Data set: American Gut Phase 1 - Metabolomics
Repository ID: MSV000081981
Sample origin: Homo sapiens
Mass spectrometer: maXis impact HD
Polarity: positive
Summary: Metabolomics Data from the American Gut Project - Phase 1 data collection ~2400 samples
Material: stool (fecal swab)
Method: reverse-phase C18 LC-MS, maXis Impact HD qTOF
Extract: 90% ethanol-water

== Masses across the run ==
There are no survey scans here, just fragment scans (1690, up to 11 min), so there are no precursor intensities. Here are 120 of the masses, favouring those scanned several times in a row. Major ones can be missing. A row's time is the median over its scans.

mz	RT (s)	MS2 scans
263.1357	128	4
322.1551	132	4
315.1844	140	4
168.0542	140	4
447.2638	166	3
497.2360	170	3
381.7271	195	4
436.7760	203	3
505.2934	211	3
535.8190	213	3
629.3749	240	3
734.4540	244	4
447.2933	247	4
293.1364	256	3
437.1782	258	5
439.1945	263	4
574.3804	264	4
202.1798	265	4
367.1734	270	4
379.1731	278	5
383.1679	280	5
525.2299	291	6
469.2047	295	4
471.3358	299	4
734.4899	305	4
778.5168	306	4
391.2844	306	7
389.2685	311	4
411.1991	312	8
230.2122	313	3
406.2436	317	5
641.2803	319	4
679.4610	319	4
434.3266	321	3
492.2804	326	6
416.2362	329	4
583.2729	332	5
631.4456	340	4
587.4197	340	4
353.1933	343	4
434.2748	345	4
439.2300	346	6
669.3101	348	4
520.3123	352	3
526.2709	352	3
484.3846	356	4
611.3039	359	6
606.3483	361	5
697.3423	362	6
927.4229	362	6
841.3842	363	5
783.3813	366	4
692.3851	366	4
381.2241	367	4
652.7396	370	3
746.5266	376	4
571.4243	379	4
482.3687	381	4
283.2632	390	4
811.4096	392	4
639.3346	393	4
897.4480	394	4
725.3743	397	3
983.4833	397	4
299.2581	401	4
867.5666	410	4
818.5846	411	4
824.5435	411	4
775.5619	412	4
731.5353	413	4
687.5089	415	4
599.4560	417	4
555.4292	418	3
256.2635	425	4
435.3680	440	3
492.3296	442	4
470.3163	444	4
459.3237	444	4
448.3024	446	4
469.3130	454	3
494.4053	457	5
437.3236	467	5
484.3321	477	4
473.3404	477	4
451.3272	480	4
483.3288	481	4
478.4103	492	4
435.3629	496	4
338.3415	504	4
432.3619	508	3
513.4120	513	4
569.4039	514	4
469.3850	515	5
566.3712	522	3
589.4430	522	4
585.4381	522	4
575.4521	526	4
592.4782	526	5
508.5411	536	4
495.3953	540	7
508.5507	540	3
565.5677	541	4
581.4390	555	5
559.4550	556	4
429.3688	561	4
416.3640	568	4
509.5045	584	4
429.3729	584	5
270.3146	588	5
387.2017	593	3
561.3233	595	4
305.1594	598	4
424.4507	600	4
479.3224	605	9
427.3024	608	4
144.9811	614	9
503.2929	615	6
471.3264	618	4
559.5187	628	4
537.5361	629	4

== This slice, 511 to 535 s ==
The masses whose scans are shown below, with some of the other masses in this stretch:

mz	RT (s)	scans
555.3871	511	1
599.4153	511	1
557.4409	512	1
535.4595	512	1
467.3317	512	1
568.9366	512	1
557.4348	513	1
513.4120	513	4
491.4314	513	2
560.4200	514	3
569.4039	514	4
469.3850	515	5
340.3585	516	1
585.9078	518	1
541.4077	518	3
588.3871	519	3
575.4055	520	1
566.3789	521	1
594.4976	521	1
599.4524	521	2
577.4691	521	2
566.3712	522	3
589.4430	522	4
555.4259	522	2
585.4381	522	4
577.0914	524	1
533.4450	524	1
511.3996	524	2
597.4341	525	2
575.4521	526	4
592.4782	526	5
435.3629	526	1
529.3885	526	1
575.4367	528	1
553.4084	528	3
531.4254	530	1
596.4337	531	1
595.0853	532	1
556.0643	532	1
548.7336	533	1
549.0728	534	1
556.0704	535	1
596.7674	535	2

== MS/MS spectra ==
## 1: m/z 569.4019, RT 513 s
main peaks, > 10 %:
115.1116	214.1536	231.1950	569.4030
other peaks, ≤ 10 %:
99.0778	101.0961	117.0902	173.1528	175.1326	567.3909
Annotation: Best ion formula, uncertain: C30H58NaO8+. A better scan would help confirm this.

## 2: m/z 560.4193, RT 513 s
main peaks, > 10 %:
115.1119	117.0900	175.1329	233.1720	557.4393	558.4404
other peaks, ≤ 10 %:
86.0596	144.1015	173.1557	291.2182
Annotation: Fragments with one fitting formula: 115.1119 C7H15O+, 86.0596 C4H8NO+.

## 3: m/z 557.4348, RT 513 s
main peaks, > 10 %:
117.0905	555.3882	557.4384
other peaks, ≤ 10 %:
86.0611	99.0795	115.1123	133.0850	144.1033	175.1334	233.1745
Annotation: Best ion formula, uncertain: C30H62NaO7+. Another ion of the same compound would help confirm this.

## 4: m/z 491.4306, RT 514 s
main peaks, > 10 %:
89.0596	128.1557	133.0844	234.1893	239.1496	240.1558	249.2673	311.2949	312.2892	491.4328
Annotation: Ion formula C28H59O6+; adduct and structure open. A better scan would help confirm this. Much of the strong signal is not assigned to this ion.

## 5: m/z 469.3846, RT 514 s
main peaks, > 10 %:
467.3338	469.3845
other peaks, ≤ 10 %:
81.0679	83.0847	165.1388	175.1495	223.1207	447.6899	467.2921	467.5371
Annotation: Fragments with one fitting formula: 165.1388 C10H17N2+, 83.0847 C6H11+.

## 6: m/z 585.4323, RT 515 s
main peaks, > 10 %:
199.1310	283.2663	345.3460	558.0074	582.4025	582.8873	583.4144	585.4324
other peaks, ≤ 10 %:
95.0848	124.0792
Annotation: Best ion formula, uncertain: C31H62NaO8+. A better scan would help confirm this.

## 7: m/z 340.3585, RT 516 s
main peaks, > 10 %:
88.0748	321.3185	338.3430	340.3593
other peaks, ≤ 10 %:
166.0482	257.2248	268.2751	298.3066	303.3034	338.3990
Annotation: Fragments with one fitting formula: 88.0748 C4H10NO+.

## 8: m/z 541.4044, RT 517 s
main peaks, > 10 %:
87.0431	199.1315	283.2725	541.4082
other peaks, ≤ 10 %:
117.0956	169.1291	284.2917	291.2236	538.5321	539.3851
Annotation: Fragments with one fitting formula: 87.0431 C4H7O2+.

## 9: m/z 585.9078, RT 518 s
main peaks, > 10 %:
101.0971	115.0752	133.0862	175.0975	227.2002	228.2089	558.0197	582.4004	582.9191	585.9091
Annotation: Unassigned.

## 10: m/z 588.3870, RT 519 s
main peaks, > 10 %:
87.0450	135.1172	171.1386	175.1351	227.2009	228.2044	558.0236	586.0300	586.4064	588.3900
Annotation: Fragments with one fitting formula: 171.1386 C10H19O2+, 135.1172 C10H15+.

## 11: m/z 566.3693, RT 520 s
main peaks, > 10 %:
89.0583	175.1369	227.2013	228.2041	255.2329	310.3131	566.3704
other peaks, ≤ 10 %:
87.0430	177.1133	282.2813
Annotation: Fragments with one fitting formula: 87.0430 C4H7O2+.

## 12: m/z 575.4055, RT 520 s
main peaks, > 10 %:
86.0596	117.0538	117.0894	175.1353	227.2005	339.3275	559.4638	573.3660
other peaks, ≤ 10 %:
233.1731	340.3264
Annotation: Fragments with one fitting formula: 117.0538 C5H9O3+, 86.0596 C4H8NO+.

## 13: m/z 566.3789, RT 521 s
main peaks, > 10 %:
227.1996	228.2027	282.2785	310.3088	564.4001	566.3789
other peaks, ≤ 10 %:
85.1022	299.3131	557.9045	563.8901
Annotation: Best ion formula, uncertain: C28H57NO8P+. A better scan would help confirm this. Estimated probability 0.68.

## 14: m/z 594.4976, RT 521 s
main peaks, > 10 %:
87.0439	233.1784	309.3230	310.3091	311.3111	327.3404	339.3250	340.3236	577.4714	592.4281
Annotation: Best ion formula, uncertain: C32H68NO8+. A better scan would help confirm this.

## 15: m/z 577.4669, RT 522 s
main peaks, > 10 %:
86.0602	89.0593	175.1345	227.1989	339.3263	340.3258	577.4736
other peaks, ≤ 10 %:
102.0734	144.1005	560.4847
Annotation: Best ion formula, uncertain: C32H65O8+. A better scan would help confirm this. Estimated probability 0.79.

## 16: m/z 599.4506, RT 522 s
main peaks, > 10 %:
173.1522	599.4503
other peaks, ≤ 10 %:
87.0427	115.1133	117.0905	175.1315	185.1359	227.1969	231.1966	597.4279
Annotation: Best ion formula, uncertain: C32H64NaO8+. Another ion of the same compound would help confirm this.

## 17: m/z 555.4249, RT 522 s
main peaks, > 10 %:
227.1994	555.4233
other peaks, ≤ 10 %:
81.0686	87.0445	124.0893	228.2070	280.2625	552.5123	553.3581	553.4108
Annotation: Best ion formula, uncertain: C30H60NaO7+. A better scan would help confirm this.

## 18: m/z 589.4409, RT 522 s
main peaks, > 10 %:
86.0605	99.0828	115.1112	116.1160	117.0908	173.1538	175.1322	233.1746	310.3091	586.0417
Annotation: Candidate ion formulas, none certain: C31H61N2O8+ 0.09. Fragments with one fitting formula: 173.1538 C10H21O2+, 86.0605 C4H8NO+.

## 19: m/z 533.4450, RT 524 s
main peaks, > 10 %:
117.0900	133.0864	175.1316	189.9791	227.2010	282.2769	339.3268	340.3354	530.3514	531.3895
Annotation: Best ion formula, uncertain: C32H63NaO2P+.

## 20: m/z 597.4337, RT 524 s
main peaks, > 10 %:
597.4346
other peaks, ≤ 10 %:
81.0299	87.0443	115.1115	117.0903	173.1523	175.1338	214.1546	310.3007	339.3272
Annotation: Best ion formula, uncertain: C32H62NaO8+. Another ion of the same compound would help confirm this. Estimated probability 0.78.

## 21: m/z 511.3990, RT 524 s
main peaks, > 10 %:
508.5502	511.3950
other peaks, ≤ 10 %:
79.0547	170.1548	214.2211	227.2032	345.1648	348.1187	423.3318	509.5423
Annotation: Best ion formula, uncertain: C28H56NaO6+. A better scan would help confirm this.

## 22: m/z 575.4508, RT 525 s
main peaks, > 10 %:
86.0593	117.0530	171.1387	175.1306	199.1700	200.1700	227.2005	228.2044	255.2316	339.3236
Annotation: Best ion formula, uncertain: C32H63O8+. A better scan would help confirm this. Estimated probability 0.82.

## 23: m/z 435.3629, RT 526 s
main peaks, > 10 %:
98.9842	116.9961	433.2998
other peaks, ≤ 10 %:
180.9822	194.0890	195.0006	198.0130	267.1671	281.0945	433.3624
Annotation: Tentatively Tris(2-ethylhexyl)phosphate, CCCCC(CC)COP(=O)(OCC(CC)CCCC)OCC(CC)CCCC (C24H51O4P, [M+H]+). Estimated probability 0.65.
Structure candidates for C24H51O4P [M+H]+, most likely first: Tris(2-ethylhexyl)phosphate, CCCCC(CC)COP(=O)(OCC(CC)CCCC)OCC(CC)CCCC 65%; dodecyl dihexyl phosphate, CCCCCCCCCCCCOP(=O)(OCCCCCC)OCCCCCC 5%; something else 30%

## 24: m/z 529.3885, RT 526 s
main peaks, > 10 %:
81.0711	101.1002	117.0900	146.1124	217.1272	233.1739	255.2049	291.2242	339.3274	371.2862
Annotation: Best ion formula, uncertain: C33H53O5+. Much of the strong signal is not assigned to this ion.

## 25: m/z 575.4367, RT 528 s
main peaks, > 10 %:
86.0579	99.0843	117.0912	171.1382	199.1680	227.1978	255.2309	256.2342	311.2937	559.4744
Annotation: Fragments with one fitting formula: 171.1382 C10H19O2+, 117.0912 C6H13O2+.

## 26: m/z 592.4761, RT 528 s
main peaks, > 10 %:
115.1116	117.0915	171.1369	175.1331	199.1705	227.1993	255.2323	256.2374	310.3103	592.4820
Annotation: Fragments with one fitting formula: 117.0915 C6H13O2+.

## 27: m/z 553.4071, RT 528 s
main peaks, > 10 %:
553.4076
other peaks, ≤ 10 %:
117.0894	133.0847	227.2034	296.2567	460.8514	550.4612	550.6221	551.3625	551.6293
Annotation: Best ion formula, uncertain: C30H58NaO7+. A better scan would help confirm this.

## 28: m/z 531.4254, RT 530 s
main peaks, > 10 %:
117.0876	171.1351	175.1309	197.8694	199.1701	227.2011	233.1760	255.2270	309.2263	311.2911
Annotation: Best ion formula, uncertain: C30H59O7+.

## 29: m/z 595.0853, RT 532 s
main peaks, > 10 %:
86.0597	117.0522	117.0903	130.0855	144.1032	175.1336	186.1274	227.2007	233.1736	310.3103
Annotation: Fragments with one fitting formula: 86.0597 C4H8NO+.

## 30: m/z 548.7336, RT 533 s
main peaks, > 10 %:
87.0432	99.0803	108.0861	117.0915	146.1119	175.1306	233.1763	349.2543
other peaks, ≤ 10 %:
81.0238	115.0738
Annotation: Fragments with one fitting formula: 117.0915 C6H13O2+, 87.0432 C4H7O2+.

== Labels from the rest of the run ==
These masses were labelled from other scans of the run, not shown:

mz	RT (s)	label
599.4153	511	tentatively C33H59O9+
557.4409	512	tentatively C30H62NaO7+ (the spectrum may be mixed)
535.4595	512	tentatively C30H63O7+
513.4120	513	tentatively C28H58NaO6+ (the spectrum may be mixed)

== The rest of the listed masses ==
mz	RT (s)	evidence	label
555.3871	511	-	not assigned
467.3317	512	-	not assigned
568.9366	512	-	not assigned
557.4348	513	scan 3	tentatively C30H62NaO7+
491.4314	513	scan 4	probably C28H59O6+ (the spectrum may be mixed)
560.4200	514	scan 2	not assigned
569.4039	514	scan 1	tentatively C30H58NaO8+
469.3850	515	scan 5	not assigned
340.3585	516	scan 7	not assigned
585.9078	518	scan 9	not assigned
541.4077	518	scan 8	not assigned
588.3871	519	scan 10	not assigned
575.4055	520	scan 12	not assigned
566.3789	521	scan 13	tentatively C28H57NO8P+
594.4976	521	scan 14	tentatively C32H68NO8+
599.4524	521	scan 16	tentatively C32H64NaO8+
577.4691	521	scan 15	tentatively C32H65O8+
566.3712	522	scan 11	not assigned
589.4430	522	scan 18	not assigned
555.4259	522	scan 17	tentatively C30H60NaO7+
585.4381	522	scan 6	tentatively C31H62NaO8+
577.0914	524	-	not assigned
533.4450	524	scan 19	tentatively C32H63NaO2P+
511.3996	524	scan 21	tentatively C28H56NaO6+
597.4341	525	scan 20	tentatively C32H62NaO8+
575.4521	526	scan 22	tentatively C32H63O8+
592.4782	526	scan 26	not assigned
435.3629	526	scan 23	tentatively Tris(2-ethylhexyl)phosphate, C24H51O4P [M+H]+, usually a lab contaminant
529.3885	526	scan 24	tentatively C33H53O5+ (the spectrum may be mixed)
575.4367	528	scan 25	not assigned
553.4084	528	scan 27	tentatively C30H58NaO7+
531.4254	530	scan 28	tentatively C30H59O7+
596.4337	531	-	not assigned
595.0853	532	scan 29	not assigned
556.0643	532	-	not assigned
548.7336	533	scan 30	not assigned
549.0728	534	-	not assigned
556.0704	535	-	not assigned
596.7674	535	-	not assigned